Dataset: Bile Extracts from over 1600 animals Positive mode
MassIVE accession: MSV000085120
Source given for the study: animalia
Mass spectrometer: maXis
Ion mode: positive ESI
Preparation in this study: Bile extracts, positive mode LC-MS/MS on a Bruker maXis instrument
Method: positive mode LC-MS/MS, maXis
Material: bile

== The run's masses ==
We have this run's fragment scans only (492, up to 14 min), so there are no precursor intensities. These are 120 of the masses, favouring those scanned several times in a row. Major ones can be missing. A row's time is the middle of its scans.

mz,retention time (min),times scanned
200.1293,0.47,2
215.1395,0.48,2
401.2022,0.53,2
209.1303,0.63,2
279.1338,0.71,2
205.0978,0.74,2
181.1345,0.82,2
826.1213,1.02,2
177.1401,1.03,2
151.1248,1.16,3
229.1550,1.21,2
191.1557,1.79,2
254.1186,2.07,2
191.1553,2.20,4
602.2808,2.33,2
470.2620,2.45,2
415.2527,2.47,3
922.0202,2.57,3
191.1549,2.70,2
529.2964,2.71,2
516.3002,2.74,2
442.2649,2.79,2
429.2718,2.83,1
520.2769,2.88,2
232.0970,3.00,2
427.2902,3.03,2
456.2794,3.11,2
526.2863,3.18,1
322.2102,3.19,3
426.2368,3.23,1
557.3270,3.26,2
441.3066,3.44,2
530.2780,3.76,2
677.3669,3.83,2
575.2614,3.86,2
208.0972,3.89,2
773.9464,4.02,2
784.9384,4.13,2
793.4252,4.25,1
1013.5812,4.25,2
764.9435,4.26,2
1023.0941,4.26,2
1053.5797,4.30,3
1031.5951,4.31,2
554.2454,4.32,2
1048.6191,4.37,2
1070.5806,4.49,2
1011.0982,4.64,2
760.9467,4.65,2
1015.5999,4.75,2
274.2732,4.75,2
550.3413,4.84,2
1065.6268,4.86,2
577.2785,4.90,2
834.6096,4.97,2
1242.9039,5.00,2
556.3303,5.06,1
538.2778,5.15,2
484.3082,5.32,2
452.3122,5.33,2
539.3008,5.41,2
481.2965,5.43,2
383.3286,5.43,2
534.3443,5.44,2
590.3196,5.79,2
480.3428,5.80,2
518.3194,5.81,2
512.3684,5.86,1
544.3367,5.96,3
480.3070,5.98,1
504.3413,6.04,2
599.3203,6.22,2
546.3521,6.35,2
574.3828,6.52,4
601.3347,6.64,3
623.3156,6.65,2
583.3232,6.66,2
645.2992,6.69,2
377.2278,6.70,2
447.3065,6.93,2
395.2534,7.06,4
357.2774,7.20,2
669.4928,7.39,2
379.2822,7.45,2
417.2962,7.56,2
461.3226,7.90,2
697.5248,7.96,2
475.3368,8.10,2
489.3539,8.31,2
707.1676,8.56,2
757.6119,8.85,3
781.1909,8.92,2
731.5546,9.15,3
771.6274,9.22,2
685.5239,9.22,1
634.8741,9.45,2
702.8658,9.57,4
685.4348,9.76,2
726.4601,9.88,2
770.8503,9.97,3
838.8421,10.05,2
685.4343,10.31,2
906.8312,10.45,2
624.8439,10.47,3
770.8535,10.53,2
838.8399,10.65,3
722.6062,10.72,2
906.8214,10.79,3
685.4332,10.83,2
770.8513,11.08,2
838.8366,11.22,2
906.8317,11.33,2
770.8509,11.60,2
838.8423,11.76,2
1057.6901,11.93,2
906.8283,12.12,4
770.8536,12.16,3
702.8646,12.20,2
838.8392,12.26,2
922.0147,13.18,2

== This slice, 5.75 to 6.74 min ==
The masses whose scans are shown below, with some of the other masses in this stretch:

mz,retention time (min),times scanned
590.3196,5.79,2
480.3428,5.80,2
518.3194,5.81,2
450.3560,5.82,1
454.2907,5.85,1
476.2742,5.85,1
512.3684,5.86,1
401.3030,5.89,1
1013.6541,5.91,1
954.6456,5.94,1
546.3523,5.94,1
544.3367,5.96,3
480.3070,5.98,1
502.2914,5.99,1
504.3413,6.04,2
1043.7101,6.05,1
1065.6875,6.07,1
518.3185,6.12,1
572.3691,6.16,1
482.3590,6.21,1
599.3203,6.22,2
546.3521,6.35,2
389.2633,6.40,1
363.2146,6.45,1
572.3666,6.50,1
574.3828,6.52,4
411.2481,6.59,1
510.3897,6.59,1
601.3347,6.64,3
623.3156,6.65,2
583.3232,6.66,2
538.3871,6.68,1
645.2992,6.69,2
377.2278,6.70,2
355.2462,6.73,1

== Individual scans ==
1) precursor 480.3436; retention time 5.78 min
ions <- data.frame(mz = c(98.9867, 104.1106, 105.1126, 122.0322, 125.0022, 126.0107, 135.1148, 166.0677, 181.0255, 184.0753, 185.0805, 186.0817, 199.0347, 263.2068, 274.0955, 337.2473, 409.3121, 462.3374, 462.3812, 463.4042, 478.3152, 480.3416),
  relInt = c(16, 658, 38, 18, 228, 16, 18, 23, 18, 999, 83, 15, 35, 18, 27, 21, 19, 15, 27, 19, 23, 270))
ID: The ion is C24H51NO6P+.

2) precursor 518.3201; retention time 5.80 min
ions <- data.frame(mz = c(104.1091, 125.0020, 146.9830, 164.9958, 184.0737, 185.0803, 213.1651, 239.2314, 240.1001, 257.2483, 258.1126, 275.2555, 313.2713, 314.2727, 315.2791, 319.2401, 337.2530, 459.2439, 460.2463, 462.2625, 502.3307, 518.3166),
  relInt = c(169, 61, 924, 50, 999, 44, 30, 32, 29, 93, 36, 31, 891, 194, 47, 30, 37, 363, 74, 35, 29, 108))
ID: The ion is C24H50NNaO7P+. Likely class: Glycerophospholipids.
Peaks:
- m/z 518.3166 C24H50NNaO7P+ precursor
- m/z 459.2439 C21H41NaO7P+ loss of C3H9N
- m/z 313.2713 C19H37O3+
- m/z 257.2483 C16H33O2+

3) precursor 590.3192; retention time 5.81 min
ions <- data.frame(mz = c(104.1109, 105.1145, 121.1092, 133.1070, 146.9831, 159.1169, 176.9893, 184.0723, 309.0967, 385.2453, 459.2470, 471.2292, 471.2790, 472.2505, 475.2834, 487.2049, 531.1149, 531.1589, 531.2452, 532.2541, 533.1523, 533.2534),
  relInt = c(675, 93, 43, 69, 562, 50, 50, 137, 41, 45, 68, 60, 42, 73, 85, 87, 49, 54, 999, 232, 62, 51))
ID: Tentatively the lipid LPC 22:6 (C30H50NO7P, [M+Na]+).
Peaks:
- m/z 531.2452 C27H41NaO7P+ loss of C3H9N
- m/z 159.1169 C12H15+

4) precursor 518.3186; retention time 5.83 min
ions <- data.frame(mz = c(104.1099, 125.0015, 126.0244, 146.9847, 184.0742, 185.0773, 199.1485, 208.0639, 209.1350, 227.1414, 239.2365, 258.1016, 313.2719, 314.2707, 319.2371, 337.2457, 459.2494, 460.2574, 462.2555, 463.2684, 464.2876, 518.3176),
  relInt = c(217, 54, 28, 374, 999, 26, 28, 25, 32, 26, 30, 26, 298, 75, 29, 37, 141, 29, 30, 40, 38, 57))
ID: The ion is C24H50NNaO7P+. Likely class: Glycerophospholipids.
Peaks:
- m/z 518.3176 C24H50NNaO7P+ precursor
- m/z 459.2494 C21H41NaO7P+ loss of C3H9N
- m/z 314.2707 C18H36NO3+
- m/z 313.2719 C19H37O3+
- m/z 146.9847 C4H4O4P+

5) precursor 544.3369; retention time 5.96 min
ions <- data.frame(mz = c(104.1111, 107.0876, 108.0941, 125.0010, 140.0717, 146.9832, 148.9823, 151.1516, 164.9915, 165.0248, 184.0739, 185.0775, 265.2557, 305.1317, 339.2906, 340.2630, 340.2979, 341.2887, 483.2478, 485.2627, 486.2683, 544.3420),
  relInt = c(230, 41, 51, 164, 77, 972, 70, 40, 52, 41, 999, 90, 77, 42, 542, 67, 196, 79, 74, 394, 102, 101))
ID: The ion is C26H52NNaO7P+. Likely class: Glycerophospholipids.
Peaks:
- m/z 544.3420 C26H52NNaO7P+ precursor
- m/z 485.2627 C23H43NaO7P+ loss of C3H9N
- m/z 341.2887 C24H37O+
- m/z 265.2557 C18H33O+
- m/z 164.9915 C2H7NaO5P+
- m/z 140.0717 C7H10NO2+
- m/z 107.0876 C8H11+

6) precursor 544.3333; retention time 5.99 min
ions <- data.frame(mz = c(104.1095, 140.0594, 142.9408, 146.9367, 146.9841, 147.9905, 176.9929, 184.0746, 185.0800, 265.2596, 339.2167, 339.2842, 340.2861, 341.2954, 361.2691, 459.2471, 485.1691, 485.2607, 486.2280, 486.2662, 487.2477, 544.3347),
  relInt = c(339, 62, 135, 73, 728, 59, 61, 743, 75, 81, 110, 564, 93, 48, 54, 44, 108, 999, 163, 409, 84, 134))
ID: C26H52NNaO7P+; most likely C26H52NO7P as [M+Na]+. No structure assigned. Likely class: Glycerophospholipids.
Peaks:
- m/z 544.3347 C26H52NNaO7P+ precursor
- m/z 485.2607 C23H43NaO7P+ loss of C3H9N
- m/z 459.2471 C21H41NaO7P+ loss of C5H11N
- m/z 176.9929 C3H7NaO5P+
- m/z 146.9841 C4H4O4P+

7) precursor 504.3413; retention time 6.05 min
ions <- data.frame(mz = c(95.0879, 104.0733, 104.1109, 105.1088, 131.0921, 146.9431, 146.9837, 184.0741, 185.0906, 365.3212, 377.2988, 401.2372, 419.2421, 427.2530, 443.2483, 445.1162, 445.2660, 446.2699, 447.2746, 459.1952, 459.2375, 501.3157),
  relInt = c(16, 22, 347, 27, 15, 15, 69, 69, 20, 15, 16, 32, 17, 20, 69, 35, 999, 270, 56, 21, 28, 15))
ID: Tentatively the lipid LPC O-16:0 (C24H52NO6P, [M+Na]+).
Peaks:
- m/z 445.2660 C21H43NaO6P+ loss of C3H9N

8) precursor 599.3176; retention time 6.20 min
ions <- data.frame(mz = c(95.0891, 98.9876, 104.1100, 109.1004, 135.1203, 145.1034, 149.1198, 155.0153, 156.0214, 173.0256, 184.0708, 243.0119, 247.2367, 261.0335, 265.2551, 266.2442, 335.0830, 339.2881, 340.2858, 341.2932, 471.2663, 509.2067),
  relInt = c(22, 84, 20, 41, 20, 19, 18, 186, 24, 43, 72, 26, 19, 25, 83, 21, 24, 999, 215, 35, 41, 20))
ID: C27H52O12P+; most likely C27H51O12P as [M+H]+. No structure assigned. Likely class: Glycerophospholipids. This scan alone may not settle the call.
Peaks:
- m/z 339.2881 C21H39O3+
- m/z 265.2551 C18H33O+
- m/z 109.1004 C8H13+

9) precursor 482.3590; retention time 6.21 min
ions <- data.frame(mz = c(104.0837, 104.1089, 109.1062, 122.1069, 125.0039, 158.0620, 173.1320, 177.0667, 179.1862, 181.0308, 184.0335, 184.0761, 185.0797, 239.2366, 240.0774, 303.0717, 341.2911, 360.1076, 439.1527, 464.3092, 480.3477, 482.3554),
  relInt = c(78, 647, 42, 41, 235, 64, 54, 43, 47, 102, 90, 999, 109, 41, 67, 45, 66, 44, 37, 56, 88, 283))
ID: The ion is C24H53NO6P+.

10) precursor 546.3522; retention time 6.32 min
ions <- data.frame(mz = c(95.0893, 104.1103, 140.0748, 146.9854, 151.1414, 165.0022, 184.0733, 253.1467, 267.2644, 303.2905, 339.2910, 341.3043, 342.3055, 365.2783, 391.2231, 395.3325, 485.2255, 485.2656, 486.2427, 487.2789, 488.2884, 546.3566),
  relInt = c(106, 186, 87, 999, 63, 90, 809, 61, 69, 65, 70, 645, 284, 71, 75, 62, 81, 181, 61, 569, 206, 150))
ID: Likely the lipid LPC 18:0 (C26H54NO7P, [M+Na]+).
Peaks:
- m/z 546.3566 C26H54NNaO7P+ precursor
- m/z 487.2789 C23H45NaO7P+ loss of C3H9N
- m/z 341.3043 C21H41O3+
- m/z 303.2905 C18H39O3+
- m/z 146.9854 C4H4O4P+

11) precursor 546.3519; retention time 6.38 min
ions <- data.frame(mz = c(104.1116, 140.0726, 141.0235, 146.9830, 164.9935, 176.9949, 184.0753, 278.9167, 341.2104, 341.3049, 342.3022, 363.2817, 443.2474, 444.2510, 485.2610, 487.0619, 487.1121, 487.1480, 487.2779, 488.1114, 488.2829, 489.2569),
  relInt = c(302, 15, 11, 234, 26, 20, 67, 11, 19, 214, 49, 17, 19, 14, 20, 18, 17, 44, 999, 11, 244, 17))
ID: Tentatively the lipid LPC 18:0 (C26H54NO7P, [M+Na]+).
Peaks:
- m/z 487.2779 C23H45NaO7P+ loss of C3H9N
- m/z 342.3022 C20H40NO3+
- m/z 341.3049 C21H41O3+

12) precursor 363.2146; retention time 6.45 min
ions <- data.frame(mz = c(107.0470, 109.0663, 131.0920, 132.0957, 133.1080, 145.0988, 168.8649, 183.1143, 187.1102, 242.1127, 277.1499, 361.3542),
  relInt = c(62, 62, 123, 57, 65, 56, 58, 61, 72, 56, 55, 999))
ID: The ion is C19H32NaO5+. Another ion of the same compound would help confirm this.

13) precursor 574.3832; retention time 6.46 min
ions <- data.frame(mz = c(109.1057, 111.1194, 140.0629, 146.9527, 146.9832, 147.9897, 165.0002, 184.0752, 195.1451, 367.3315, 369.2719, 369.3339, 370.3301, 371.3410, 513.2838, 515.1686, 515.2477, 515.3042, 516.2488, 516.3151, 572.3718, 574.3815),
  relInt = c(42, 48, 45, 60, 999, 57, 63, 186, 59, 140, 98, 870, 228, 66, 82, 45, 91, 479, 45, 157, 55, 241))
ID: Tentatively the lipid LPC 22:3 (C30H56NO7P, [M+H]+).
Peaks:
- m/z 574.3815 C30H57NO7P+ precursor
- m/z 516.3151 C26H47NO7P+ loss of C4H10
- m/z 370.3301 C22H44NO3+
- m/z 369.3339 C23H45O3+
- m/z 146.9832 C4H4O4P+

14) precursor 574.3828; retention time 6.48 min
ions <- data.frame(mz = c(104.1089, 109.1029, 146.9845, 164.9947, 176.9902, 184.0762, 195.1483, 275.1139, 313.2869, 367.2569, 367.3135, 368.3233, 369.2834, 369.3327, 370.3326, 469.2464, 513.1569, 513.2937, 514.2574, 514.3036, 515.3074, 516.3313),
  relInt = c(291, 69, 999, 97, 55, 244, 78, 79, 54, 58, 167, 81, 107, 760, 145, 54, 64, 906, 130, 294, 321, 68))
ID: Tentatively the lipid LPC 20:0 (C28H58NO7P, [M+Na]+). This scan alone may not settle the call.
Peaks:
- m/z 515.3074 C25H49NaO7P+ loss of C3H9N
- m/z 370.3326 C22H44NO3+
- m/z 369.2834 C25H37O2+
- m/z 184.0762 C12H10NO+
- m/z 146.9845 C4H4O4P+
- m/z 109.1029 C8H13+
- m/z 104.1089 C5H14NO+

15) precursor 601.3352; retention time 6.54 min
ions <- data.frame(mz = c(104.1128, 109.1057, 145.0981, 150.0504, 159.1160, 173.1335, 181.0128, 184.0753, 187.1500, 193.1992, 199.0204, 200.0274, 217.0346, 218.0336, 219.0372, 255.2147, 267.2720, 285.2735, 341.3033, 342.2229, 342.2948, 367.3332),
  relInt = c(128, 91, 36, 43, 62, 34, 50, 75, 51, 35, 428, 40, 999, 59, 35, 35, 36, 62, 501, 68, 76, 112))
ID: Tentatively the lipid LPI 18:0 (C27H53O12P, [M+H]+). This scan alone may not settle the call.
Peaks:
- m/z 341.3033 C21H41O3+
- m/z 217.0346 C8H9O7+
- m/z 187.1500 C14H19+
- m/z 181.0128 C8H5O5+
- m/z 159.1160 C12H15+

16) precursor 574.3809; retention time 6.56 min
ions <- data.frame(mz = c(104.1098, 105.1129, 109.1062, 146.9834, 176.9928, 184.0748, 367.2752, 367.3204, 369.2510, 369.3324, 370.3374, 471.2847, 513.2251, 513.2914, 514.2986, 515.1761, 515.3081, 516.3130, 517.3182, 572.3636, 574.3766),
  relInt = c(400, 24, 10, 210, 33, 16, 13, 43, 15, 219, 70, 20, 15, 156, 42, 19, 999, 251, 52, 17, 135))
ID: Tentatively the lipid LPC 20:0 (C28H58NO7P, [M+Na]+).
Peaks:
- m/z 515.3081 C25H49NaO7P+ loss of C3H9N

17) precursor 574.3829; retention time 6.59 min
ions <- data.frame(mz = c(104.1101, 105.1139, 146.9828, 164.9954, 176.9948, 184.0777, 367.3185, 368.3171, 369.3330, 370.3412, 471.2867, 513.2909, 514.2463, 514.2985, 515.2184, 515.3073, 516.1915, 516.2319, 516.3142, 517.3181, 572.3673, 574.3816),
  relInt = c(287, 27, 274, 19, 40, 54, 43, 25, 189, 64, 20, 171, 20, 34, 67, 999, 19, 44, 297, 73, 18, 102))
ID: C28H58NNaO7P+; most likely C28H58NO7P as [M+Na]+. No structure assigned. Likely class: Glycerophospholipids.
Peaks:
- m/z 574.3816 C28H58NNaO7P+ precursor
- m/z 515.3073 C25H49NaO7P+ loss of C3H9N
- m/z 184.0777 C12H10NO+

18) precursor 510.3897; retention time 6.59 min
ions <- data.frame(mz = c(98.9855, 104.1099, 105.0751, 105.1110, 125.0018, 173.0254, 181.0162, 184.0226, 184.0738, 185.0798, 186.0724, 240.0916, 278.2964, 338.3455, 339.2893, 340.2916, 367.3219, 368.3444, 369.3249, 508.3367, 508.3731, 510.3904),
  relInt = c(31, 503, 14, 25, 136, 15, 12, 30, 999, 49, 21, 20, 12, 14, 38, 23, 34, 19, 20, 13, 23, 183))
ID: Likely the lipid LPC O-18:0 (C26H56NO6P, [M+H]+).
Peaks:
- m/z 510.3904 C26H57NO6P+ precursor
- m/z 184.0738 C5H15NO4P+
- m/z 125.0018 C2H6O4P+

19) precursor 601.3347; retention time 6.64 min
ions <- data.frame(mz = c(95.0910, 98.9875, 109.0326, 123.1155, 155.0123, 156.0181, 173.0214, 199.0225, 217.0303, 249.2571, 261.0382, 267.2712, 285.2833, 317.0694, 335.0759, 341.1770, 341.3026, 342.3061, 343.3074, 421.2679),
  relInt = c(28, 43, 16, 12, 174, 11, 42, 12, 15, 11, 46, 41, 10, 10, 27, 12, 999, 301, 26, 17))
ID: Likely the lipid LPI 18:0 (C27H53O12P, [M+H]+).
Peaks:
- m/z 341.3026 C21H41O3+
- m/z 267.2712 C18H35O+
- m/z 173.0214 C3H10O6P+

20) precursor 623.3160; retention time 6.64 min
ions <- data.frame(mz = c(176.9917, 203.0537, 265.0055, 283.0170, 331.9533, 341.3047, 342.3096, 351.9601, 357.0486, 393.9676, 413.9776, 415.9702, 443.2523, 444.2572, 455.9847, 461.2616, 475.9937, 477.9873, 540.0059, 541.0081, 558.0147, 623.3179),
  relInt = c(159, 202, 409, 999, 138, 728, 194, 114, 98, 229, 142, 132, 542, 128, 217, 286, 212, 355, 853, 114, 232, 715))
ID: Elutes with scan 19, and together they fit one molecule, C27H53O12P, as [M+H]+ there and [M+Na]+ here. The ion is then C27H53NaO12P+.

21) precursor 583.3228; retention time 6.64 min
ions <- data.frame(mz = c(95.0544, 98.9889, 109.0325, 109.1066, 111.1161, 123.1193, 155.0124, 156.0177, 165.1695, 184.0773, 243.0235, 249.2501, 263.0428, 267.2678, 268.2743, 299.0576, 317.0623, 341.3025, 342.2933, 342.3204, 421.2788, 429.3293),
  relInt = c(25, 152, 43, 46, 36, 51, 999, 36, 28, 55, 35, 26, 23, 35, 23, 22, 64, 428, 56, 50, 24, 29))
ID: Appears at about the same time as scan 19, and together they fit one molecule, C27H53O12P, as [M+H]+ there and [M+H-H2O]+ here. Likely the lipid LPI 18:0 (C27H53O12P, [M+H-H2O]+).
Peaks:
- m/z 341.3025 C21H41O3+

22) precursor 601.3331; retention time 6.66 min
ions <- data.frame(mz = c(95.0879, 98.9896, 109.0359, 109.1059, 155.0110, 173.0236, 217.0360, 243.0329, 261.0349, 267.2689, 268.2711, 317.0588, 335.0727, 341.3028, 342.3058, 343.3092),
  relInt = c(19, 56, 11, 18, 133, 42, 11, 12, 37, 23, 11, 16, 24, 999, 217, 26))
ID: Likely the lipid LPI 18:0 (C27H53O12P, [M+H]+).
Peaks:
- m/z 341.3028 C21H41O3+
- m/z 155.0110 C3H8O5P+

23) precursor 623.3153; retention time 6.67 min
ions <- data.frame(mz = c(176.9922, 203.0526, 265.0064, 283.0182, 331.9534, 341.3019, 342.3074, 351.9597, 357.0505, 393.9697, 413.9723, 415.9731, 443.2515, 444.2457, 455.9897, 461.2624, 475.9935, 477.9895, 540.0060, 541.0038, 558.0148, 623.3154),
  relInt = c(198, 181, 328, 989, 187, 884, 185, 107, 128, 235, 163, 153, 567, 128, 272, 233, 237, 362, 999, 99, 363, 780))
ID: Elutes with scan 19, and the two masses fit one molecule, C27H53O12P, as [M+H]+ there and [M+Na]+ here. That would make the ion C27H53NaO12P+.

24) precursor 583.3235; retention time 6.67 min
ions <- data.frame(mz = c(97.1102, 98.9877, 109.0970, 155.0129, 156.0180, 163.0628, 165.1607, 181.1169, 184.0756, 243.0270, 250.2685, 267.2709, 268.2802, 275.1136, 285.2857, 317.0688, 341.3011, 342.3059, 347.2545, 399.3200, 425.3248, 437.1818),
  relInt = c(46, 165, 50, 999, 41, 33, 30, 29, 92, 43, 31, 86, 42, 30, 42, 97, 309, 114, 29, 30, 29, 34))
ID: Comes out with scan 19, and together they fit one molecule, C27H53O12P, as [M+H]+ there and [M+H-H2O]+ here. Likely the lipid LPI 18:0 (C27H53O12P, [M+H-H2O]+).
Peaks:
- m/z 267.2709 C18H35O+

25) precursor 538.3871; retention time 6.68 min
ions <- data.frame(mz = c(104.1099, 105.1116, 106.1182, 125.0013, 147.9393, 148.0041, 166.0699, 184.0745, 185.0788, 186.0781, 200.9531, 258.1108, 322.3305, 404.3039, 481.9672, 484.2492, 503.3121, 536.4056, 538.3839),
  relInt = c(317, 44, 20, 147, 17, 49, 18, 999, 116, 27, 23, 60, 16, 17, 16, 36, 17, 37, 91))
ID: Likely the lipid LPC 19:0 (C27H56NO7P, [M+H]+). This scan alone may not settle the call.
Peaks:
- m/z 538.3839 C27H57NO7P+ precursor
- m/z 125.0013 C2H6O4P+

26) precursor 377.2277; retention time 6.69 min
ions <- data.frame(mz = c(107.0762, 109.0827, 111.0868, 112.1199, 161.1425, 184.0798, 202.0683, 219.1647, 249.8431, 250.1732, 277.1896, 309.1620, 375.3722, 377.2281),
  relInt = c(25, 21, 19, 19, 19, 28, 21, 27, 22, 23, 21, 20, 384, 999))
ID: Ion formula probably C20H34NaO5+. Another ion of the same compound would help confirm this.

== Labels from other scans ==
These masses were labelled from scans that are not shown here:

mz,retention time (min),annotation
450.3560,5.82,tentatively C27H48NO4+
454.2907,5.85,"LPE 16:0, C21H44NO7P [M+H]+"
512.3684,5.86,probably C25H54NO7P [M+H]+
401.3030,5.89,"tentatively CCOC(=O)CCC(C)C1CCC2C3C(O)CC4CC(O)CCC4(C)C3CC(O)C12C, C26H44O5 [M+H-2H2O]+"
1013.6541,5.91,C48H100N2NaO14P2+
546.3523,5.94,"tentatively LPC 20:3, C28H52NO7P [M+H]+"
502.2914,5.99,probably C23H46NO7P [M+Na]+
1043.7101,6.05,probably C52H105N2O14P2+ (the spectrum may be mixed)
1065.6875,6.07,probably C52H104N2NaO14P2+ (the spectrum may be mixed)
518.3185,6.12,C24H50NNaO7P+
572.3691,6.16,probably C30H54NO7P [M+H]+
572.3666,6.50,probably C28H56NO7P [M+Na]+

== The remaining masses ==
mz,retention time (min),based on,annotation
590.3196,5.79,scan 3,"tentatively LPC 22:6, C30H50NO7P [M+Na]+"
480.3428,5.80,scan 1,probably C24H51NO6P+
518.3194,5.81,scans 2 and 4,C24H50NNaO7P+
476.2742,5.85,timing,probably [M+Na]+ of the molecule that gives 454.2907 (LPE 16:0)
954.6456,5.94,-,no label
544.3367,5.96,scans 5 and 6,probably C26H52NO7P [M+Na]+
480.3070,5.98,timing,probably [M+H]+ of the molecule that gives 502.2914 (C23H46NO7P)
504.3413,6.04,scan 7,"tentatively LPC O-16:0, C24H52NO6P [M+Na]+"
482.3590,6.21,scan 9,probably C24H53NO6P+
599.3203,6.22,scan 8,probably C27H51O12P [M+H]+
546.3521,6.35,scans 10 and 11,"likely LPC 18:0, C26H54NO7P [M+Na]+"
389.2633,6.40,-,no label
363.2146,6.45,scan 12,probably C19H32NaO5+
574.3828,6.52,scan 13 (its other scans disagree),"tentatively LPC 22:3, C30H56NO7P [M+H]+"
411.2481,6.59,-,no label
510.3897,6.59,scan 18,"likely LPC O-18:0, C26H56NO6P [M+H]+"
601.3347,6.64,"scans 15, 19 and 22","likely LPI 18:0, C27H53O12P [M+H]+"
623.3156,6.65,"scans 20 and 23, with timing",probably [M+Na]+ of the molecule that gives 601.3347 (likely LPI 18:0)
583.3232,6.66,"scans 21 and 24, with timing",probably [M+H-H2O]+ of the molecule that gives 601.3347 (likely LPI 18:0)
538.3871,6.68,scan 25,"likely LPC 19:0, C27H56NO7P [M+H]+"
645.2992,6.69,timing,probably [M+2Na-H]+ of the molecule that gives 601.3347 (likely LPI 18:0)
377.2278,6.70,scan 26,tentatively C20H34NaO5+
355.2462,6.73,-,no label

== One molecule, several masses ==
- At 5.85 min, 2 masses probably come from one molecule, LPE 16:0 (C21H44NO7P): 454.2907 [M+H]+ and 476.2742 [M+Na]+.
- At 5.99 min, 2 masses probably come from one molecule, C23H46NO7P: 502.2914 [M+Na]+ and 480.3070 [M+H]+.
- At 6.64 min, 4 masses probably come from one molecule, likely LPI 18:0 (C27H53O12P): 601.3347 [M+H]+, 623.3156 [M+Na]+, 583.3232 [M+H-H2O]+ and 645.2992 [M+2Na-H]+.